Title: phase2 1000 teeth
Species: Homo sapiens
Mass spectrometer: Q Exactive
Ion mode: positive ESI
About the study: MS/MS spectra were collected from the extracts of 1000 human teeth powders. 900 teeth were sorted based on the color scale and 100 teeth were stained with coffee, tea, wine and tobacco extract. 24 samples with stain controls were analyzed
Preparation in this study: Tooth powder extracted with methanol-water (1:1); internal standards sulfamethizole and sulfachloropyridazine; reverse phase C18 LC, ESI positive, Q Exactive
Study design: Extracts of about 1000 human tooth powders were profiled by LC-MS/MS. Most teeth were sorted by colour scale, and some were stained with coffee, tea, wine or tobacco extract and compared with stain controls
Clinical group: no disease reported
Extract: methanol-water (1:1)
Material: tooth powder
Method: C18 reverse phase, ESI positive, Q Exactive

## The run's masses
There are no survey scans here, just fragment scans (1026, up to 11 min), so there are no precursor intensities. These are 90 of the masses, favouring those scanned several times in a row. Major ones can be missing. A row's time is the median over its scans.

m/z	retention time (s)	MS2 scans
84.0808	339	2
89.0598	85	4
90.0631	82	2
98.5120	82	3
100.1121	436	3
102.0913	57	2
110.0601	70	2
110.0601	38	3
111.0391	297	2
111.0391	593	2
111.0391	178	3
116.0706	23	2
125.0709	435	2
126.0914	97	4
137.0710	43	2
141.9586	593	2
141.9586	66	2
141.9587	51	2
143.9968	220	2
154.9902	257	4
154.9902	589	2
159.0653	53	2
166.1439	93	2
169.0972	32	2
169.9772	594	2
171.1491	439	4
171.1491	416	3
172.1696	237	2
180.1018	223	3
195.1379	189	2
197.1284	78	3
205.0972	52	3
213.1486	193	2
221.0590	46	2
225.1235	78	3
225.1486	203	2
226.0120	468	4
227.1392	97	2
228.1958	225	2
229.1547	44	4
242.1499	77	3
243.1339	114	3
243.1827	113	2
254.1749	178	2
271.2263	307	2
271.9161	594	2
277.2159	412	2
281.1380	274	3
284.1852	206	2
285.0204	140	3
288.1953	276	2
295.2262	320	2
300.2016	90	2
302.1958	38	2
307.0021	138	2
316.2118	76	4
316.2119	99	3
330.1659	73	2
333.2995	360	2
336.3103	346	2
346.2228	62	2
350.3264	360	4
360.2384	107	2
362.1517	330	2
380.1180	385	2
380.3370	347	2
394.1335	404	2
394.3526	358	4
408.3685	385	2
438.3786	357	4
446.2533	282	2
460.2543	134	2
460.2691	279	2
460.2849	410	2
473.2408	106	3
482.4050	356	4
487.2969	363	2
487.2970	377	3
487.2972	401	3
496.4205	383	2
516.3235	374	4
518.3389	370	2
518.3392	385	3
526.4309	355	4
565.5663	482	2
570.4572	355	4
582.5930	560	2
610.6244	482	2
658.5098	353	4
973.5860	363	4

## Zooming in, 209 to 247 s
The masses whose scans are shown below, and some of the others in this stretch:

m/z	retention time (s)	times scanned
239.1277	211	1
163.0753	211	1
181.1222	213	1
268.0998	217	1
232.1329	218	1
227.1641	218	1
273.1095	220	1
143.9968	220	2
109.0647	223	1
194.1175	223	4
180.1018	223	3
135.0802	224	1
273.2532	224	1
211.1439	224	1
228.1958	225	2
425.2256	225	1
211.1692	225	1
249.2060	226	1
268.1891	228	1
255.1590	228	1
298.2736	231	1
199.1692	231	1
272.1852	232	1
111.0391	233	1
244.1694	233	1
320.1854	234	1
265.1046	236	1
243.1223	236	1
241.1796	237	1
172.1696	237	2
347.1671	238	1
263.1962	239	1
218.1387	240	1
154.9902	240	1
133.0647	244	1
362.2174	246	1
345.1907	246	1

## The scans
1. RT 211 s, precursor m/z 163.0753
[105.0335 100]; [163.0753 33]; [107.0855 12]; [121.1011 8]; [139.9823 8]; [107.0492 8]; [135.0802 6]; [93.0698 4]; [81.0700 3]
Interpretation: Ion formula C10H11O2+; adduct and structure open. Confidence 1.00.
Fragment ions:
- 163.0753 = C10H11O2+ (precursor)
- 135.0802 = C9H11O+ loss of CO
- 107.0855 = C8H11+ loss of C2O2
- 107.0492 = C7H7O+ loss of C3H4O
- 105.0335 = C7H5O+ loss of C3H6O
- 93.0698 = C7H9+ loss of C3H2O2

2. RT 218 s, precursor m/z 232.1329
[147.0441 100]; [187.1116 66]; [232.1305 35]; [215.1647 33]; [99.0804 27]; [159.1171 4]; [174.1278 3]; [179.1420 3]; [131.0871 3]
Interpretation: Ion formula C14H18NO2+; adduct and structure open. Confidence 0.99.
Fragment ions:
- 187.1116 = C13H15O+ loss of CH3NO
- 159.1171 = C12H15+ loss of C2H3NO2
- 147.0441 = C9H7O2+ loss of C5H11N
- 99.0804 = C6H11O+

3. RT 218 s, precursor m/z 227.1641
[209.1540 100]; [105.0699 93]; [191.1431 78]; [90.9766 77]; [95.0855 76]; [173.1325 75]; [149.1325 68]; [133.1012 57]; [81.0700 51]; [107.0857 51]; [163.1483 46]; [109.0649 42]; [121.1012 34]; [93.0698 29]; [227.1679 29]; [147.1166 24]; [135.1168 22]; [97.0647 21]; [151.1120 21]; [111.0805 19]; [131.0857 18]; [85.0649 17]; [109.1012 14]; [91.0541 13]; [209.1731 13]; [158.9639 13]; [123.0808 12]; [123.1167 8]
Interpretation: Ion formula C13H23O3+; adduct and structure open. Confidence 1.00.
Fragment ions:
- 209.1540 = C13H21O2+ loss of H2O
- 191.1431 = C13H19O+ loss of 2 H2O
- 173.1325 = C13H17+ loss of 3 H2O
- 163.1483 = C12H19+ loss of CH2O2 + H2O
- 151.1120 = C10H15O+ loss of C3H8O2
- 149.1325 = C11H17+ loss of C2H6O3
- 147.1166 = C11H15+
- 135.1168 = C10H15+ loss of C3H8O3
- 133.1012 = C10H13+
- 131.0857 = C10H11+
- 123.1167 = C9H15+
- 123.0808 = C8H11O+
- 121.1012 = C9H13+
- 111.0805 = C7H11O+
- 109.1012 = C8H13+
- 109.0649 = C7H9O+
- 107.0857 = C8H11+
- 105.0699 = C8H9+
- 97.0647 = C6H9O+
- 95.0855 = C7H11+
- 93.0698 = C7H9+
- 91.0541 = C7H7+
- 85.0649 = C5H9O+
- 81.0700 = C6H9+

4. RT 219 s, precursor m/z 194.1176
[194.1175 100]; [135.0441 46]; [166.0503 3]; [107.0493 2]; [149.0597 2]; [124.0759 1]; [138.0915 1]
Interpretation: Ion formula C11H16NO2+; adduct and structure open. Confidence 0.99.
Fragment ions:
- 194.1175 = C11H16NO2+ (precursor)
- 135.0441 = C8H7O2+ loss of C3H9N
- 107.0493 = C7H7O+ loss of C4H9NO

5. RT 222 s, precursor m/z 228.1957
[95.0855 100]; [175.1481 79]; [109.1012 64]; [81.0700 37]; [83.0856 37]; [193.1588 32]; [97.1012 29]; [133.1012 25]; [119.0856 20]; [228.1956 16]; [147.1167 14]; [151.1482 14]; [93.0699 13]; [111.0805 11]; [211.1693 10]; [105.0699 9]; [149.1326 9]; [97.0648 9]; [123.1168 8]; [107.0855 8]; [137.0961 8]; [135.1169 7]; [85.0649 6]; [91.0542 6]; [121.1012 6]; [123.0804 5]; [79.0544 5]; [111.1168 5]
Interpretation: Ion formula C13H26NO2+; adduct and structure open. Confidence 1.00.
Fragment ions:
- 228.1956 = C13H26NO2+ (precursor)
- 211.1693 = C13H23O2+ loss of NH3
- 193.1588 = C13H21O+ loss of H2O + NH3
- 175.1481 = C13H19+ loss of 2 H2O + NH3
- 151.1482 = C11H19+ loss of C2H7NO2
- 149.1326 = C11H17+
- 147.1167 = C11H15+
- 135.1169 = C10H15+
- 133.1012 = C10H13+
- 123.1168 = C9H15+
- 123.0804 = C8H11O+
- 121.1012 = C9H13+
- 119.0856 = C9H11+
- 111.1168 = C8H15+
- 111.0805 = C7H11O+
- 109.1012 = C8H13+
- 107.0855 = C8H11+
- 105.0699 = C8H9+
- 97.1012 = C7H13+
- 97.0648 = C6H9O+
- 95.0855 = C7H11+
- 93.0699 = C7H9+
- 91.0542 = C7H7+
- 85.0649 = C5H9O+
- 83.0856 = C6H11+
- 81.0700 = C6H9+
- 79.0544 = C6H7+

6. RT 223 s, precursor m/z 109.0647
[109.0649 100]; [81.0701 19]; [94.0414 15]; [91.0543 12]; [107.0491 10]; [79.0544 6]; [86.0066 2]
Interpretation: Ion formula C7H9O+; adduct and structure open. Confidence 1.00. Class: Phenols.
Fragment ions:
- 109.0649 = C7H9O+ (precursor)
- 94.0414 = C6H6O+•
- 91.0543 = C7H7+ loss of H2O
- 81.0701 = C6H9+ loss of CO
- 79.0544 = C6H7+ loss of CH2O

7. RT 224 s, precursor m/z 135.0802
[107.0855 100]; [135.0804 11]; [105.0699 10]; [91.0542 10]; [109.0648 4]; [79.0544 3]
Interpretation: Ion formula C9H11O+; adduct and structure open. Confidence 1.00.
Fragment ions:
- 135.0804 = C9H11O+ (precursor)
- 109.0648 = C7H9O+ loss of C2H2
- 107.0855 = C8H11+ loss of CO
- 105.0699 = C8H9+ loss of CH2O
- 91.0542 = C7H7+ loss of C2H4O

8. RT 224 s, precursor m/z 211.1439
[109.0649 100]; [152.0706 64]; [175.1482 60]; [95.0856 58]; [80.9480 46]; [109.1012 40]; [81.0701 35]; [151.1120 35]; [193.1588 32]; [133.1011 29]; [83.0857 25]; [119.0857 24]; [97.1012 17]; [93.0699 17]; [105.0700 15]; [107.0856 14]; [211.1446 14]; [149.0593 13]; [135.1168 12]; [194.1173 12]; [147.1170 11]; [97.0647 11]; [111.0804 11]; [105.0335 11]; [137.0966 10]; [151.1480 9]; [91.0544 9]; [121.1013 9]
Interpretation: Ion formula C11H19N2O2+; adduct and structure open. Confidence 0.93.
Fragment ions:
- 211.1446 = C11H19N2O2+ (precursor)
- 194.1173 = C11H16NO2+ loss of NH3
- 152.0706 = C8H10NO2+ loss of C3H9N
- 151.1120 = C10H15O+ loss of CH4N2O
- 137.0966 = C9H13O+ loss of C2H6N2O
- 135.1168 = C10H15+ loss of CH4N2O2
- 133.1011 = C10H13+ loss of CH6N2O2
- 121.1013 = C9H13+ loss of C2H6N2O2
- 119.0857 = C9H11+ loss of C2H8N2O2
- 111.0804 = C7H11O+
- 109.1012 = C8H13+
- 109.0649 = C7H9O+
- 107.0856 = C8H11+
- 105.0700 = C8H9+
- 105.0335 = C7H5O+
- 97.1012 = C7H13+
- 97.0647 = C6H9O+
- 95.0856 = C7H11+
- 93.0699 = C7H9+
- 91.0544 = C7H7+
- 83.0857 = C6H11+
- 81.0701 = C6H9+

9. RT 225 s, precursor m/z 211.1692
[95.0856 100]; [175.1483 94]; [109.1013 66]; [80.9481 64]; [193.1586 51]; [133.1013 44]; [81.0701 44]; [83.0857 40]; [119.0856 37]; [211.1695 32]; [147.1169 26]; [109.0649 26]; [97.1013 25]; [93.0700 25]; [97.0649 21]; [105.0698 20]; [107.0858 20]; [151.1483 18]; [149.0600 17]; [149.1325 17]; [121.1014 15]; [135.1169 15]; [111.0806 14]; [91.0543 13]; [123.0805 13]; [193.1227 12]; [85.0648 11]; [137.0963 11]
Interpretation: Ion formula C13H23O2+; adduct and structure open. Confidence 1.00.
Fragment ions:
- 211.1695 = C13H23O2+ (precursor)
- 193.1586 = C13H21O+ loss of H2O
- 175.1483 = C13H19+ loss of 2 H2O
- 151.1483 = C11H19+ loss of C2H4O2
- 149.1325 = C11H17+ loss of C2H6O2
- 147.1169 = C11H15+
- 137.0963 = C9H13O+ loss of C4H10O
- 135.1169 = C10H15+ loss of C3H8O2
- 133.1013 = C10H13+
- 123.0805 = C8H11O+ loss of C5H12O
- 121.1014 = C9H13+ loss of C4H10O2
- 111.0806 = C7H11O+
- 109.1013 = C8H13+
- 109.0649 = C7H9O+
- 107.0858 = C8H11+
- 105.0698 = C8H9+
- 97.1013 = C7H13+
- 97.0649 = C6H9O+
- 95.0856 = C7H11+
- 93.0700 = C7H9+
- 91.0543 = C7H7+
- 85.0648 = C5H9O+
- 83.0857 = C6H11+
- 81.0701 = C6H9+

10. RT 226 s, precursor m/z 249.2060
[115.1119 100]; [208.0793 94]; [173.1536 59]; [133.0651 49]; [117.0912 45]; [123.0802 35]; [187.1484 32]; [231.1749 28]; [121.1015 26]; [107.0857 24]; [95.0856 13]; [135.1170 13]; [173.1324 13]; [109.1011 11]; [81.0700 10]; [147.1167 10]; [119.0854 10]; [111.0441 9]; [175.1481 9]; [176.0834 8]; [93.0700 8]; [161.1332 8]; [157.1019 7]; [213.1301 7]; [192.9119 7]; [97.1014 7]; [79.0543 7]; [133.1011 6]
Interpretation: Ion C13H29O4+, likely [M+H]+ of C13H28O4; structure open. Confidence 0.94.
Fragment ions:
- 173.1536 = C10H21O2+ loss of C3H8O2
- 161.1332 = C12H17+
- 147.1167 = C11H15+
- 135.1170 = C10H15+
- 133.1011 = C10H13+
- 123.0802 = C8H11O+
- 121.1015 = C9H13+
- 119.0854 = C9H11+
- 117.0912 = C6H13O2+
- 115.1119 = C7H15O+
- 109.1011 = C8H13+
- 107.0857 = C8H11+
- 97.1014 = C7H13+
- 95.0856 = C7H11+
- 93.0700 = C7H9+
- 81.0700 = C6H9+
- 79.0543 = C6H7+
Ranked candidates for C13H28O4 [M+H]+:
- Tri(propylene glycol) butyl ether, CCCCOCC(C)OCC(C)OCC(C)O (0.18)
- 2-[2-(2-butoxypropoxy)propoxy]propan-1-ol, CCCCOC(C)COC(C)COC(C)CO (0.05)
- 3-[3-(3-butoxypropoxy)propoxy]propan-1-ol, CCCCOCCCOCCCOCCCO (0.04)
- none of these (0.73)

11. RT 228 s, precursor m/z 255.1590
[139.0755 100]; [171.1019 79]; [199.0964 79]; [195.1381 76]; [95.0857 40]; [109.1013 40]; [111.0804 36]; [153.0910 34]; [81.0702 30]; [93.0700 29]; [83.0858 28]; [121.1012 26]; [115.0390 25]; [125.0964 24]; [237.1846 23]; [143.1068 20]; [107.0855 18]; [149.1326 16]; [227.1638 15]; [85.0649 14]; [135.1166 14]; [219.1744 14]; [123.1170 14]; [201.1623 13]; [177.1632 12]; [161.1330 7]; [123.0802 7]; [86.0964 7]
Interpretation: Ion formula C14H23O4+; adduct and structure open. Confidence 0.93.
Fragment ions:
- 227.1638 = C13H23O3+ loss of CO
- 199.0964 = C10H15O4+ loss of C4H8
- 195.1381 = C12H19O2+ loss of C2H4O2
- 177.1632 = C13H21+ loss of CH2O4
- 171.1019 = C9H15O3+ loss of C5H8O
- 161.1330 = C12H17+ loss of C2H6O4
- 153.0910 = C9H13O2+
- 149.1326 = C11H17+
- 143.1068 = C8H15O2+
- 139.0755 = C8H11O2+
- 135.1166 = C10H15+
- 125.0964 = C8H13O+
- 123.1170 = C9H15+
- 123.0802 = C8H11O+
- 121.1012 = C9H13+
- 115.0390 = C5H7O3+
- 111.0804 = C7H11O+
- 109.1013 = C8H13+
- 107.0855 = C8H11+
- 95.0857 = C7H11+
- 93.0700 = C7H9+
- 85.0649 = C5H9O+
- 83.0858 = C6H11+
- 81.0702 = C6H9+

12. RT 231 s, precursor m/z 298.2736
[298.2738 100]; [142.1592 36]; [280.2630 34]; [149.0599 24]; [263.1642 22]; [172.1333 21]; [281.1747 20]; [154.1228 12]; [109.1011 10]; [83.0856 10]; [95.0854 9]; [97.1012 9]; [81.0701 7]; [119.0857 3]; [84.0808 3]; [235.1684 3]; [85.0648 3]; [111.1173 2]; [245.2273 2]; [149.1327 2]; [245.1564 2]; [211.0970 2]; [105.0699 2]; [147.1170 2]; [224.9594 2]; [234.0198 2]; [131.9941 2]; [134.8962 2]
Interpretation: Ion C18H36NO2+, likely [M+H]+ of C18H35NO2; structure open. Confidence 0.75.
Fragment ions:
- 298.2738 = C18H36NO2+ (precursor)
- 280.2630 = C18H34NO+ loss of H2O
- 245.2273 = C18H29+ loss of 2 H2O + NH3
- 172.1333 = C9H18NO2+
- 154.1228 = C9H16NO+
- 149.1327 = C11H17+
- 147.1170 = C11H15+
- 142.1592 = C9H20N+
- 119.0857 = C9H11+
- 111.1173 = C8H15+
- 109.1011 = C8H13+
- 105.0699 = C8H9+
- 97.1012 = C7H13+
- 95.0854 = C7H11+
- 85.0648 = C5H9O+
- 84.0808 = C5H10N+
- 83.0856 = C6H11+
- 81.0701 = C6H9+
Ranked candidates for C18H35NO2 [M+H]+:
- 8-(3-octylaziridin-2-yl)octanoic acid, CCCCCCCCC1NC1CCCCCCCC(=O)O (0.34)
- none of these (0.66)

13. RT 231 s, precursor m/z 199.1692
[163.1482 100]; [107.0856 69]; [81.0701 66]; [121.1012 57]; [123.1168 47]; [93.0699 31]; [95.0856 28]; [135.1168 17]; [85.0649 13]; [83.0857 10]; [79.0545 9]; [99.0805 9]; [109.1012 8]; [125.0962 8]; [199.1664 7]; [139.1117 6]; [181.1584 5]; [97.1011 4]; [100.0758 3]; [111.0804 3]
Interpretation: Ion C12H23O2+, likely [M+H]+ of C12H22O2; structure open. Confidence 0.83.
Fragment ions:
- 181.1584 = C12H21O+ loss of H2O
- 163.1482 = C12H19+ loss of 2 H2O
- 139.1117 = C9H15O+ loss of C3H8O
- 135.1168 = C10H15+
- 125.0962 = C8H13O+ loss of C4H10O
- 123.1168 = C9H15+ loss of C3H8O2
- 121.1012 = C9H13+
- 109.1012 = C8H13+ loss of C4H10O2
- 107.0856 = C8H11+
- 99.0805 = C6H11O+
- 95.0856 = C7H11+
- 93.0699 = C7H9+
- 85.0649 = C5H9O+
- 83.0857 = C6H11+
- 81.0701 = C6H9+
- 79.0545 = C6H7+

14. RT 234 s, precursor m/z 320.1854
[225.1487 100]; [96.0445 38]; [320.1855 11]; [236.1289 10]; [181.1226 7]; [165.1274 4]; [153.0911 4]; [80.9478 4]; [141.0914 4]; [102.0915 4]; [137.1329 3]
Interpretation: Ion formula C18H26NO4+; adduct and structure open. Confidence 0.93.
Fragment ions:
- 320.1855 = C18H26NO4+ (precursor)
- 236.1289 = C13H18NO3+ loss of C5H8O
- 225.1487 = C13H21O3+ loss of C5H5NO
- 181.1226 = C11H17O2+
- 165.1274 = C11H17O+
- 153.0911 = C9H13O2+
- 96.0445 = C5H6NO+

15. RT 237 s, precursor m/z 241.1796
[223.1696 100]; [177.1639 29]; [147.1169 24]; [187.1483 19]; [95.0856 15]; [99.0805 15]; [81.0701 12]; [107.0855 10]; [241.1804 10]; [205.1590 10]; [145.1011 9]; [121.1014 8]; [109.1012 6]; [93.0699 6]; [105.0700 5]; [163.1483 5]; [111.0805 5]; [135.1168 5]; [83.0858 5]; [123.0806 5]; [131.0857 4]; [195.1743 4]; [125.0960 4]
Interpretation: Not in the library, but it fragments like FA 18:2;O offset by -56.0626 = -C4H8. Ion C14H25O3+, neutral C14H24O3. Reads as C4H8 fewer (shorter chain). The link is tentative.
Fragment ions:
- 241.1804 = C14H25O3+ (precursor)
- 223.1696 = C14H23O2+ loss of H2O
- 205.1590 = C14H21O+ loss of 2 H2O
- 195.1743 = C13H23O+ loss of CH2O2
- 187.1483 = C14H19+ loss of 3 H2O
- 177.1639 = C13H21+ loss of CH2O2 + H2O
- 163.1483 = C12H19+ loss of C2H6O3
- 147.1169 = C11H15+
- 145.1011 = C11H13+
- 135.1168 = C10H15+
- 131.0857 = C10H11+
- 125.0960 = C8H13O+
- 123.0806 = C8H11O+
- 121.1014 = C9H13+
- 111.0805 = C7H11O+
- 109.1012 = C8H13+
- 107.0855 = C8H11+
- 105.0700 = C8H9+
- 99.0805 = C6H11O+
- 95.0856 = C7H11+
- 93.0699 = C7H9+
- 83.0858 = C6H11+
- 81.0701 = C6H9+

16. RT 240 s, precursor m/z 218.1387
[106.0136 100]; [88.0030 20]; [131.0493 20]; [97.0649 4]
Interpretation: Ion formula C10H20NO4+; adduct and structure open. Confidence 0.99.
Fragment ions:
- 106.0136 = C2H4NO4+
- 88.0030 = C2H2NO3+

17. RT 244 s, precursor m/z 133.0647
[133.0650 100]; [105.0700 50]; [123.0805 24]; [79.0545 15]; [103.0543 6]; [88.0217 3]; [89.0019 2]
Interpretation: Ion formula C9H9O+; adduct and structure open. Confidence 1.00.
Fragment ions:
- 133.0650 = C9H9O+ (precursor)
- 105.0700 = C8H9+ loss of CO
- 103.0543 = C8H7+ loss of CH2O
- 79.0545 = C6H7+ loss of C3H2O

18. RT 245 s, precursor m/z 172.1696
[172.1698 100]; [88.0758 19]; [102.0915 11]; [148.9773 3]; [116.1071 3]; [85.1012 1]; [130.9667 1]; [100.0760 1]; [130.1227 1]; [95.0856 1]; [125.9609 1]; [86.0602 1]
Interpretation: Ion C10H22NO+, likely [M+H]+ of C10H21NO; structure open. Confidence 0.99.
Fragment ions:
- 172.1698 = C10H22NO+ (precursor)
- 130.1227 = C7H16NO+ loss of C3H6
- 116.1071 = C6H14NO+ loss of C4H8
- 102.0915 = C5H12NO+ loss of C5H10
- 100.0760 = C5H10NO+ loss of C5H12
- 88.0758 = C4H10NO+ loss of C6H12
- 85.1012 = C6H13+ loss of C4H9NO
Ranked candidates for C10H21NO [M+H]+:
- Decanamide, CCCCCCCCCC(N)=O (0.12)
- N,N-Dimethyloctanamide, CCCCCCCC(=O)N(C)C (0.07)
- none of these (0.81)

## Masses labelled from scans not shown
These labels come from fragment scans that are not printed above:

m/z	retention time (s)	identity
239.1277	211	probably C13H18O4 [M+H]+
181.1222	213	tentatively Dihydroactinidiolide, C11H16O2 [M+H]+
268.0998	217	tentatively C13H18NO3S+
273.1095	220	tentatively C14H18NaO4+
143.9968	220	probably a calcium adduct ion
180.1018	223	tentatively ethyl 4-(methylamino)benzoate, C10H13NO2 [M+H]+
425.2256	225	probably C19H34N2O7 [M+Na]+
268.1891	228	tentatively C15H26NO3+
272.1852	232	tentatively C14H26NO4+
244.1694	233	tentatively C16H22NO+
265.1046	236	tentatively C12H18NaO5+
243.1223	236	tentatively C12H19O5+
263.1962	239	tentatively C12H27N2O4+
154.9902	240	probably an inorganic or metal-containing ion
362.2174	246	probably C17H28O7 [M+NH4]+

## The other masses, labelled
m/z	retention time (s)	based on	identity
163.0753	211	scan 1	C10H11O2+
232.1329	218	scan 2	C14H18NO2+
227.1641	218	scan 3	C13H23O3+
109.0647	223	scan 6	C7H9O+
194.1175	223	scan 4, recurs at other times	C11H16NO2+ (perhaps background, or a peak's tail)
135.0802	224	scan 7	C9H11O+
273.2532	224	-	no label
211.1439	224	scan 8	C11H19N2O2+
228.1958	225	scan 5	C13H26NO2+
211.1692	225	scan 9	C13H23O2+
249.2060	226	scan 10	probably C13H28O4 [M+H]+
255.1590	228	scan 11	C14H23O4+
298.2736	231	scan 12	probably C18H35NO2 [M+H]+
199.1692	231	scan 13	probably C12H22O2 [M+H]+
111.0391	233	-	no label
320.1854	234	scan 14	C18H26NO4+
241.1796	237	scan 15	C14H25O3+
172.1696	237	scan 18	probably C10H21NO [M+H]+
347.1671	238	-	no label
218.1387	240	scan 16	C10H20NO4+
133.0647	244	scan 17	C9H9O+
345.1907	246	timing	probably [M+H]+ of the molecule that gives 362.2174 (C17H28O7)

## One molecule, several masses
- At 246 s, 2 masses probably come from one molecule, C17H28O7: 362.2174 [M+NH4]+ and 345.1907 [M+H]+.